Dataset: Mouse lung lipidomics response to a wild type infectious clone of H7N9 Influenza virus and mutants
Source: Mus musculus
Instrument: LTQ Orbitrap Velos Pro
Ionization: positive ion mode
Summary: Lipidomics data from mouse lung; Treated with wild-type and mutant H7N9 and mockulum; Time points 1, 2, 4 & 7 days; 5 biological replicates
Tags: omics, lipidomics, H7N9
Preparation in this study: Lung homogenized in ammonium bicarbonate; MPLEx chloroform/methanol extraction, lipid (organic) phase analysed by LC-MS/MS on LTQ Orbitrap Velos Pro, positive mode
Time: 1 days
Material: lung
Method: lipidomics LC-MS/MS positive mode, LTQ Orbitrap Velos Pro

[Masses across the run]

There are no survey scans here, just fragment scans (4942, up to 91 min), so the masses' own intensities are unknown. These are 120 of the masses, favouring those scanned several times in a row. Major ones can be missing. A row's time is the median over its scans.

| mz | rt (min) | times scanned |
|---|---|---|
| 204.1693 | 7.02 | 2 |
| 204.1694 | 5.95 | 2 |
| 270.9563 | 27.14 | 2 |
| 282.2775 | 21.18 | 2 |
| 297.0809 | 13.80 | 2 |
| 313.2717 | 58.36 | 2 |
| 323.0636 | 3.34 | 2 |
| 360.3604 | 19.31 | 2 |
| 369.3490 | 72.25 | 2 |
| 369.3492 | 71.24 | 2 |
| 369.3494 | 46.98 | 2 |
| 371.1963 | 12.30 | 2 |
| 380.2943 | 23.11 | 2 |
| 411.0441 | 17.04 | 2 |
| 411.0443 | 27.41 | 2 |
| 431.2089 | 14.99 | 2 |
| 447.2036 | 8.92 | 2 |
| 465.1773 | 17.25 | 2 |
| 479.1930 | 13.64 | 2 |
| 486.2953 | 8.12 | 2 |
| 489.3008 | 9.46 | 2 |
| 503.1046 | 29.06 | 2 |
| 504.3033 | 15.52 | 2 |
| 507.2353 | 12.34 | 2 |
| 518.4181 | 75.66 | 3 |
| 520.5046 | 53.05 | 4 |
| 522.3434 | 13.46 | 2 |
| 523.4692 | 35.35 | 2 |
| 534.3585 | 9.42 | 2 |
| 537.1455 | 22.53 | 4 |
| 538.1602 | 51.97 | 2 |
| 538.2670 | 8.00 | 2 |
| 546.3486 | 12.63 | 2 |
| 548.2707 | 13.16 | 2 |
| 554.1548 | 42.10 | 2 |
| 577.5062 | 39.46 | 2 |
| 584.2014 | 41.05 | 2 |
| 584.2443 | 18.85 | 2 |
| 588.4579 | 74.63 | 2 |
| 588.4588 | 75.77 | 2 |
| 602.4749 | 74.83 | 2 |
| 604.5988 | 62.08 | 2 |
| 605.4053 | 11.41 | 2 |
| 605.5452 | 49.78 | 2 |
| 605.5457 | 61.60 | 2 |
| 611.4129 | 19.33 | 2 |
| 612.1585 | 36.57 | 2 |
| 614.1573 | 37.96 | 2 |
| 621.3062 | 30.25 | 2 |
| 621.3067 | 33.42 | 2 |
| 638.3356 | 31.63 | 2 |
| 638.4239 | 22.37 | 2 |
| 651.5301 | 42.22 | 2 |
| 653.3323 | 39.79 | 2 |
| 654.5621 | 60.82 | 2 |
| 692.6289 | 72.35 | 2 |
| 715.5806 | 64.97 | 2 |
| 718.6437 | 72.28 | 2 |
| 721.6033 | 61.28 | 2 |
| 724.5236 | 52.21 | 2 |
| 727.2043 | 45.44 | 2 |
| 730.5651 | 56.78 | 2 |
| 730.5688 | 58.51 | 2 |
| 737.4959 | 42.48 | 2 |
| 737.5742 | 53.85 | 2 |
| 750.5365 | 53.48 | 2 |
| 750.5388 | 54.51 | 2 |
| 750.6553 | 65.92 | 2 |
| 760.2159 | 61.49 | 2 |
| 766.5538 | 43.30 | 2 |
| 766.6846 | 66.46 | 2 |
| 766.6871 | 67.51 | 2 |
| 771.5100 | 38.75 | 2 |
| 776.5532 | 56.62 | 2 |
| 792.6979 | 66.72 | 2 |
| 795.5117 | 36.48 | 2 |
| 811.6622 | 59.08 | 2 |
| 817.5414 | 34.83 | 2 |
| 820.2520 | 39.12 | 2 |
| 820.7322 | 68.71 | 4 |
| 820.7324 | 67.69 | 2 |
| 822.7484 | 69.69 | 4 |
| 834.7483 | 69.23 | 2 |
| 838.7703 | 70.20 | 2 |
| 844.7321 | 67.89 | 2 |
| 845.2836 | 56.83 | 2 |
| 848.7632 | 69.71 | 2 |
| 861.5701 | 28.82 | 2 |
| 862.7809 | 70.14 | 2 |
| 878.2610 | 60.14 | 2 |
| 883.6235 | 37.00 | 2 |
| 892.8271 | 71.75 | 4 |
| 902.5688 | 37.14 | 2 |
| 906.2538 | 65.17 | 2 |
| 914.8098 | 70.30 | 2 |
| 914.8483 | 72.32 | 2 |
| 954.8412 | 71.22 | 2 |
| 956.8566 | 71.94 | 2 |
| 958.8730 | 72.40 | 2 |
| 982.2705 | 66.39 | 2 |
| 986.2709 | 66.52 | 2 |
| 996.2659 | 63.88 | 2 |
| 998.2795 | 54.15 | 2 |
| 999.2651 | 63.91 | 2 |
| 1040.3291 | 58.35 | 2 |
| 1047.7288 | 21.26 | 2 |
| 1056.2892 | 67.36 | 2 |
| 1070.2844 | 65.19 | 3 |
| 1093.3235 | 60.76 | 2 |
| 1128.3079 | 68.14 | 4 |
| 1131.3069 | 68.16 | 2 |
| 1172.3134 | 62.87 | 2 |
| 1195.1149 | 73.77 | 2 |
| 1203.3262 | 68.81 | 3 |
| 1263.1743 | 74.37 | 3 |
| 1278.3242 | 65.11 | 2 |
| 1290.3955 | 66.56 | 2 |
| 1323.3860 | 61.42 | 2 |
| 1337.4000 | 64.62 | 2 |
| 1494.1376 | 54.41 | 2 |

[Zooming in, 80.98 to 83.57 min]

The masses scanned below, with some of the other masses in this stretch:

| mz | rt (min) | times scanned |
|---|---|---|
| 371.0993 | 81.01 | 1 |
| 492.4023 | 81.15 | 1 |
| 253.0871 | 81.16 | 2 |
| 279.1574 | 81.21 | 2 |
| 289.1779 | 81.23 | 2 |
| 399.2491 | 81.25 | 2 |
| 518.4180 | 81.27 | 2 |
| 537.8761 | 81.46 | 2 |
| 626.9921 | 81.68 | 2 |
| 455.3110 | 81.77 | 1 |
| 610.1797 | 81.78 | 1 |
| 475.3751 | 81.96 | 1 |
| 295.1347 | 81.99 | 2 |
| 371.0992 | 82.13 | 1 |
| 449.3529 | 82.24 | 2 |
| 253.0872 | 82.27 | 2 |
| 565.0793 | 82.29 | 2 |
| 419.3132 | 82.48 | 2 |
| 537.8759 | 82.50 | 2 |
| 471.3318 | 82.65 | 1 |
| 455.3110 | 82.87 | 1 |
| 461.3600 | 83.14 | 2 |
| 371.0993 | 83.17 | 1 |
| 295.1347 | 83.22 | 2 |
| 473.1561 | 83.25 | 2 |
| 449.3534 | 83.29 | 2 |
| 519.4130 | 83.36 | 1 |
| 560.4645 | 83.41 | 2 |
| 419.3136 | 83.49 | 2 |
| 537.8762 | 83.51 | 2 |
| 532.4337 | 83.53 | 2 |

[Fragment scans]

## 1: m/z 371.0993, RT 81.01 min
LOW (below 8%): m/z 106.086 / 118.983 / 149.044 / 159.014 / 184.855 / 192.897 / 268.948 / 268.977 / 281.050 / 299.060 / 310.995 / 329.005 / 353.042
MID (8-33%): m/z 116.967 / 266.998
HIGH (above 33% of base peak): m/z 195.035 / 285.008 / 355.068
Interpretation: Likely siloxane background ion.

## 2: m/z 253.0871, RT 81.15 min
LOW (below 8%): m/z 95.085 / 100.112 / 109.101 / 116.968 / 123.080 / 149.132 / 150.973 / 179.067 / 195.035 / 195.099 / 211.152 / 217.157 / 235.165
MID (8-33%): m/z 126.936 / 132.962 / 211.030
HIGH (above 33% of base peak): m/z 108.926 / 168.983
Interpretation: Small ions: 109.101 C8H13+.

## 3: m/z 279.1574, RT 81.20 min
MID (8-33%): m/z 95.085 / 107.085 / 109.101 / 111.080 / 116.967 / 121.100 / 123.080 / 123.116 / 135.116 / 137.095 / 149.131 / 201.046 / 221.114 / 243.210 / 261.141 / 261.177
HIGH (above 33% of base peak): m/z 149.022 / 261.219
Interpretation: Ion formula C16H23O4+; adduct and structure open. Class: Benzene and substituted derivatives.
Structure candidates for C16H22O4 [M+H]+, most likely first: Dibutyl phthalate, CCCCOC(=O)c1ccccc1C(=O)OCCCC: 0.07; Octyl hydrogen phthalate, CCCCCCCCOC(=O)c1ccccc1C(=O)O: 0.03; not listed: 0.90
Assigned peaks: m/z 149.131 C11H17+; m/z 149.022 C8H5O3+; m/z 137.095 C9H13O+; m/z 135.116 C10H15+; m/z 123.116 C9H15+; m/z 123.080 C8H11O+; m/z 121.100 C9H13+; m/z 111.080 C7H11O+; m/z 109.101 C8H13+; m/z 107.085 C8H11+; m/z 95.085 C7H11+

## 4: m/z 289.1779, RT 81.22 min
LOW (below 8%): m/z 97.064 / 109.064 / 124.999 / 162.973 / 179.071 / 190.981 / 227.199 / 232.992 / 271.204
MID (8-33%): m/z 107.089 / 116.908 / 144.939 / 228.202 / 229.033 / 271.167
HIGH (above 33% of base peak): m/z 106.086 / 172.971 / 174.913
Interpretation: Small ions: 97.064 C6H9O+.

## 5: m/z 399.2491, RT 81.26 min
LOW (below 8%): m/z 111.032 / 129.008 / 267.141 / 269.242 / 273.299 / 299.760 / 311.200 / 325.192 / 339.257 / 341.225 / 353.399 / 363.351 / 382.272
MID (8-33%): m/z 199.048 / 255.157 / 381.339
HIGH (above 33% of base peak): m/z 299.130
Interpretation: Ion formula C18H40O7P+; adduct and structure open. This scan alone may not settle the call. Much of the strong signal is not assigned to this ion.

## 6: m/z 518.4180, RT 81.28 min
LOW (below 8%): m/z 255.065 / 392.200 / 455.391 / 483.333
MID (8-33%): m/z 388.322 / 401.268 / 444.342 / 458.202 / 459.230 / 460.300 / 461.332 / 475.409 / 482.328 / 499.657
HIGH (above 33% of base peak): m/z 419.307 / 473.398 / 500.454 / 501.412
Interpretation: Ion formula probably C32H56NO4+. This scan alone may not settle the call.

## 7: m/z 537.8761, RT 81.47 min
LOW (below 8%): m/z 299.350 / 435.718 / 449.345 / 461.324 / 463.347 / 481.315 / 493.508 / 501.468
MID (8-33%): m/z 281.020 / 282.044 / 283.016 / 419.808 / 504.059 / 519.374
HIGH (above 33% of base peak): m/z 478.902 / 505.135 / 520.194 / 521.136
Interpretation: Likely inorganic or metal-containing ion. This scan alone may not settle the call.

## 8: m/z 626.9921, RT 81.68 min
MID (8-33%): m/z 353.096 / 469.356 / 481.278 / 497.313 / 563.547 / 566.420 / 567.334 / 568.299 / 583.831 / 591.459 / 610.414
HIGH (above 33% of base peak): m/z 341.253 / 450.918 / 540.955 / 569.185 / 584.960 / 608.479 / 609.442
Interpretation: Likely inorganic or metal-containing ion. This scan alone may not settle the call.

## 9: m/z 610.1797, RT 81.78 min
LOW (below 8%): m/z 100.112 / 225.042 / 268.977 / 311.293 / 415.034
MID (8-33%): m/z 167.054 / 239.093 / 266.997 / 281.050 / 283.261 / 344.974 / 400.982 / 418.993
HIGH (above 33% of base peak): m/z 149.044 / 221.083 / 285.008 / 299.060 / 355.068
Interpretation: Small ions: 149.044 C5H9O5+, 100.112 C6H14N+.

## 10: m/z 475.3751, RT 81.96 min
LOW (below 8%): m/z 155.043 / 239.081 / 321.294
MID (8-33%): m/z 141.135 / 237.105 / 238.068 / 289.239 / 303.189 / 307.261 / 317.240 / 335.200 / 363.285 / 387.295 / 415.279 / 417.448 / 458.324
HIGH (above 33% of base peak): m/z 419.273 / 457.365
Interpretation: Ion formula probably C30H51O4+. Much of the strong signal is not assigned to this ion.

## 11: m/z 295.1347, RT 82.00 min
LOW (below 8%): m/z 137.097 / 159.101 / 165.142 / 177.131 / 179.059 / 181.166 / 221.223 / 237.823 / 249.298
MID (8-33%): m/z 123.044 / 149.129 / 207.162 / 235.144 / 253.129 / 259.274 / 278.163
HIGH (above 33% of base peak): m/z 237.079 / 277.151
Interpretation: Likely siloxane background ion. This scan alone may not settle the call.

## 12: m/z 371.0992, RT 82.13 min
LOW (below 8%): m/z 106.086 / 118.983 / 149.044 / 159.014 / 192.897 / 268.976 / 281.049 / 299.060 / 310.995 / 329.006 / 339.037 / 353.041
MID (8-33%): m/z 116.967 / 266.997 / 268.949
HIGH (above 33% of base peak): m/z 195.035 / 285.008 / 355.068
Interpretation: Likely siloxane background ion.

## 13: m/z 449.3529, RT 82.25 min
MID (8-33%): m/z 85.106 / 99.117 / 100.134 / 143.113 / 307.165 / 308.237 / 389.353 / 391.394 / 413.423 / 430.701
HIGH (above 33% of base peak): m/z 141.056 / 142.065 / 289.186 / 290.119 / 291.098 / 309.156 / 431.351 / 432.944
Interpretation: Small ions: 142.065 C10H8N+, 99.117 C7H15+.

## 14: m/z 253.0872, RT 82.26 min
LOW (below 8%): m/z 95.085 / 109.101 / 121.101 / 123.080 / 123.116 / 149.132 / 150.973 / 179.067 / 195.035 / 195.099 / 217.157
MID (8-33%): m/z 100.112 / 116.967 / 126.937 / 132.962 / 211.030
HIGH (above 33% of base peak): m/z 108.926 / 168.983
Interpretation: Small ions: 109.101 C8H13+.

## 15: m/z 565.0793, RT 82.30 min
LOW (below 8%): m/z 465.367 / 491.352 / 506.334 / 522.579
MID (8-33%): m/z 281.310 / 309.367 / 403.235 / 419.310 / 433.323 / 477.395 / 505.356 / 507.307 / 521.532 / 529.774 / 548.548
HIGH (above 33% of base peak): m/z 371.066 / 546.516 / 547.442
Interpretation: Ion formula probably C16H27N2O16P2+.

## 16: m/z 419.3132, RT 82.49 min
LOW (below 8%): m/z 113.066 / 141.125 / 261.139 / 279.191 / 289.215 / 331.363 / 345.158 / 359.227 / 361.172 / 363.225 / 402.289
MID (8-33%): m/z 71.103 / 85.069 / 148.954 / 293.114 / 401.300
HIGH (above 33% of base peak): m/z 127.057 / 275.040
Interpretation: Ion formula C26H43O4+; adduct and structure open. This scan alone may not settle the call. Much of the strong signal is not assigned to this ion.

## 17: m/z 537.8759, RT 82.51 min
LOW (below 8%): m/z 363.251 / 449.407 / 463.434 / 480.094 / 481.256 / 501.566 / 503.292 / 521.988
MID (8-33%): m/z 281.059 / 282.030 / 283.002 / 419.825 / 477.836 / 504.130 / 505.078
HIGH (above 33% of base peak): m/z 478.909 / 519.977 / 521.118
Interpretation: Likely inorganic or metal-containing ion. This scan alone may not settle the call.

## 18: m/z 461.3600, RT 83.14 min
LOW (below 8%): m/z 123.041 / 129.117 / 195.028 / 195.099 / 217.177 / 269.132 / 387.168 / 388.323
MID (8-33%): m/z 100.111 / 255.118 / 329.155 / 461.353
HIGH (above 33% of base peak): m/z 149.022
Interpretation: Ion formula probably C29H49O4+. This spectrum alone may not be enough to confirm it.
Assigned peaks: m/z 149.022 C8H5O3+

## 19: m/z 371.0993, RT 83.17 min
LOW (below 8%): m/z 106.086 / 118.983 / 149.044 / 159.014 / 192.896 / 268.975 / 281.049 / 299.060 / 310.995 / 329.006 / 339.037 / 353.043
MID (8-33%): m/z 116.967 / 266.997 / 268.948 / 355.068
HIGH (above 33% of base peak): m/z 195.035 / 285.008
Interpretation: Likely siloxane background ion.

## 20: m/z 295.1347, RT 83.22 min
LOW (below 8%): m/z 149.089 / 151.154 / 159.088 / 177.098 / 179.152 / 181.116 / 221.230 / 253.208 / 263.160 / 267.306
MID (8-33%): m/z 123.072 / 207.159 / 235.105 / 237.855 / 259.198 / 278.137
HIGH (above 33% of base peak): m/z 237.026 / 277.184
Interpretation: Likely siloxane background ion. This scan alone may not settle the call.

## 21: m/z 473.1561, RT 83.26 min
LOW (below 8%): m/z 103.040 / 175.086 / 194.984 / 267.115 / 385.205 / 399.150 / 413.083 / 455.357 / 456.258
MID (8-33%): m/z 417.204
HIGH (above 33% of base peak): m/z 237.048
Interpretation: Unknown.

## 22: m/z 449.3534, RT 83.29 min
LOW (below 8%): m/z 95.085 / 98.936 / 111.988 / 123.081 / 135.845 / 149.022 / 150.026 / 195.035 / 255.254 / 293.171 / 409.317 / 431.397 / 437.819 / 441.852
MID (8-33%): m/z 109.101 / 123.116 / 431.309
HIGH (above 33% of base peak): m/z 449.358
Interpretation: Small ions: 123.116 C9H15+, 109.101 C8H13+, 95.085 C7H11+.

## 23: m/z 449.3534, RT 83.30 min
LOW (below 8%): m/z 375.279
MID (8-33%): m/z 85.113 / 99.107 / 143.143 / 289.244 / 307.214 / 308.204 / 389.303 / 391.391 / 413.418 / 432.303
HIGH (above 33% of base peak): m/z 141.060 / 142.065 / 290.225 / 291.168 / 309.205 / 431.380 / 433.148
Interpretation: Small ions: 143.143 C9H19O+, 142.065 C10H8N+.

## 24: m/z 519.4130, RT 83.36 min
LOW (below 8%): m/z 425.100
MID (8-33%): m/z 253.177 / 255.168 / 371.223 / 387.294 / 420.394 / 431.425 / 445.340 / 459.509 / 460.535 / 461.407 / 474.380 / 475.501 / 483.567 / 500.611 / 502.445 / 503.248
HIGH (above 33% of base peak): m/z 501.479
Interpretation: Ion formula probably C31H55N2O4+. This scan alone may not settle the call.

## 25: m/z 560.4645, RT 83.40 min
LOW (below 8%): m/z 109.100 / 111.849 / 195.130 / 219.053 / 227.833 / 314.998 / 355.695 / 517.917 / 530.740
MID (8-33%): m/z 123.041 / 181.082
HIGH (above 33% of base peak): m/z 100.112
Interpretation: Ion formula probably C35H62NO4+. This scan alone may not settle the call.
Assigned peaks: m/z 100.112 C6H14N+

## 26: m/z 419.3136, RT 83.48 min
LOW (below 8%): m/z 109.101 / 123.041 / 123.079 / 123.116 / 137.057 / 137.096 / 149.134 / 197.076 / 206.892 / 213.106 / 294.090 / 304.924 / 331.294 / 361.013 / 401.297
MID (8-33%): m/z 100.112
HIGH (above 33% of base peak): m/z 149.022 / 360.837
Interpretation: Ion formula probably C26H43O4+.

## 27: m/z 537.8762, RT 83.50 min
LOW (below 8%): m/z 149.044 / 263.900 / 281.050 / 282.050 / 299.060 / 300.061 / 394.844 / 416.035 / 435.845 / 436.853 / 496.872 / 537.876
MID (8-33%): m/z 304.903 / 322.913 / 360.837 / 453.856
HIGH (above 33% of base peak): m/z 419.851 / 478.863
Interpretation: Likely inorganic or metal-containing ion.

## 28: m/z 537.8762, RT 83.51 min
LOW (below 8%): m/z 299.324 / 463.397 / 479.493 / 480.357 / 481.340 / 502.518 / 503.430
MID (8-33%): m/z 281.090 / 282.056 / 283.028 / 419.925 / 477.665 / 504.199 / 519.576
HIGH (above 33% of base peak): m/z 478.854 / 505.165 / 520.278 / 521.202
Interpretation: Likely inorganic or metal-containing ion. This scan alone may not settle the call.

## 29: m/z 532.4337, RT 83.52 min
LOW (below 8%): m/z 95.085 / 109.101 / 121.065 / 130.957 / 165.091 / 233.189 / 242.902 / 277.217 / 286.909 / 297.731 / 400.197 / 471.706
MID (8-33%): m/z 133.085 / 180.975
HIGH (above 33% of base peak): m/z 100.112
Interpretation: Ion formula probably C33H58NO4+. This scan alone may not settle the call.
Assigned peaks: m/z 233.189 C16H25O+; m/z 165.091 C10H13O2+; m/z 121.065 C8H9O+; m/z 109.101 C8H13+; m/z 100.112 C6H14N+; m/z 95.085 C7H11+

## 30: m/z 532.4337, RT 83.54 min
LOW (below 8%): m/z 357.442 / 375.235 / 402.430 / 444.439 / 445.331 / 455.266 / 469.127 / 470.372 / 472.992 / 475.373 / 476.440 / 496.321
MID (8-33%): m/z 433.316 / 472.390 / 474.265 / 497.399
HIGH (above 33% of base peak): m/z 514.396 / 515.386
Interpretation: Ion formula probably C33H58NO4+. This scan alone may not settle the call. Much of the strong signal is not assigned to this ion.

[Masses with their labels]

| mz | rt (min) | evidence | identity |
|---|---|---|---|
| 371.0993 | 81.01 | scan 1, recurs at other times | probably a siloxane background ion (perhaps background, or a peak's tail) |
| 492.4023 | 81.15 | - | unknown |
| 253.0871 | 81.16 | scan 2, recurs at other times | unknown (perhaps background, or a peak's tail) |
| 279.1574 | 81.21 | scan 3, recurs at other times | C16H23O4+ (perhaps background, or a peak's tail) |
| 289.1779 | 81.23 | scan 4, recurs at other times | unknown (perhaps background, or a peak's tail) |
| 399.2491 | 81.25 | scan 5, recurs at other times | probably C18H40O7P+ (the spectrum may be mixed) (perhaps background, or a peak's tail) |
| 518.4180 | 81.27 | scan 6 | tentatively C32H56NO4+ |
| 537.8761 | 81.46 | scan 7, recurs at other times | probably an inorganic or metal-containing ion (perhaps background, or a peak's tail) |
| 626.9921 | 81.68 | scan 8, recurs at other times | probably an inorganic or metal-containing ion (perhaps background, or a peak's tail) |
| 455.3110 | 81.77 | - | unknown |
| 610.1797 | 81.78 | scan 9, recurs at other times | unknown (perhaps background, or a peak's tail) |
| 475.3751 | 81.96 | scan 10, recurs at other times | tentatively C30H51O4+ (the spectrum may be mixed) (perhaps background, or a peak's tail) |
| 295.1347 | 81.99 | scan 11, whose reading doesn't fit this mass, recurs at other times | unknown (perhaps background, or a peak's tail) |
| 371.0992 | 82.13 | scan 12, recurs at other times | probably a siloxane background ion (perhaps background, or a peak's tail) |
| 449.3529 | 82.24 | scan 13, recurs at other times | unknown (perhaps background, or a peak's tail) |
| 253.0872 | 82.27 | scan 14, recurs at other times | unknown (perhaps background, or a peak's tail) |
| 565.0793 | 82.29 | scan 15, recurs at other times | tentatively C16H27N2O16P2+ (perhaps background, or a peak's tail) |
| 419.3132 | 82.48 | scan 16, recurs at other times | probably C26H43O4+ (the spectrum may be mixed) (perhaps background, or a peak's tail) |
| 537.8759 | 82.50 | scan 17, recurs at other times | probably an inorganic or metal-containing ion (perhaps background, or a peak's tail) |
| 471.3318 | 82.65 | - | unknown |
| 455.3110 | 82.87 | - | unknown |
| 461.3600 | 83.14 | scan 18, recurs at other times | tentatively C29H49O4+ (perhaps background, or a peak's tail) |
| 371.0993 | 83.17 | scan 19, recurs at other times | probably a siloxane background ion (perhaps background, or a peak's tail) |
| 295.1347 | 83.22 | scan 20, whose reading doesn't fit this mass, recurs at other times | unknown (perhaps background, or a peak's tail) |
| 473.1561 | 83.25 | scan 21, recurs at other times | unknown (perhaps background, or a peak's tail) |
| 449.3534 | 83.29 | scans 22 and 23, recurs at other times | unknown (perhaps background, or a peak's tail) |
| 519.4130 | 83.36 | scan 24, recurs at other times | tentatively C31H55N2O4+ (perhaps background, or a peak's tail) |
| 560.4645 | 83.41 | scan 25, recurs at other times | tentatively C35H62NO4+ (perhaps background, or a peak's tail) |
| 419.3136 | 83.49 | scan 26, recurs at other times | tentatively C26H43O4+ (perhaps background, or a peak's tail) |
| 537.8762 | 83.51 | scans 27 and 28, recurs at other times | probably an inorganic or metal-containing ion (perhaps background, or a peak's tail) |
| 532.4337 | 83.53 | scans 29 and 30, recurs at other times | tentatively C33H58NO4+ (perhaps background, or a peak's tail) |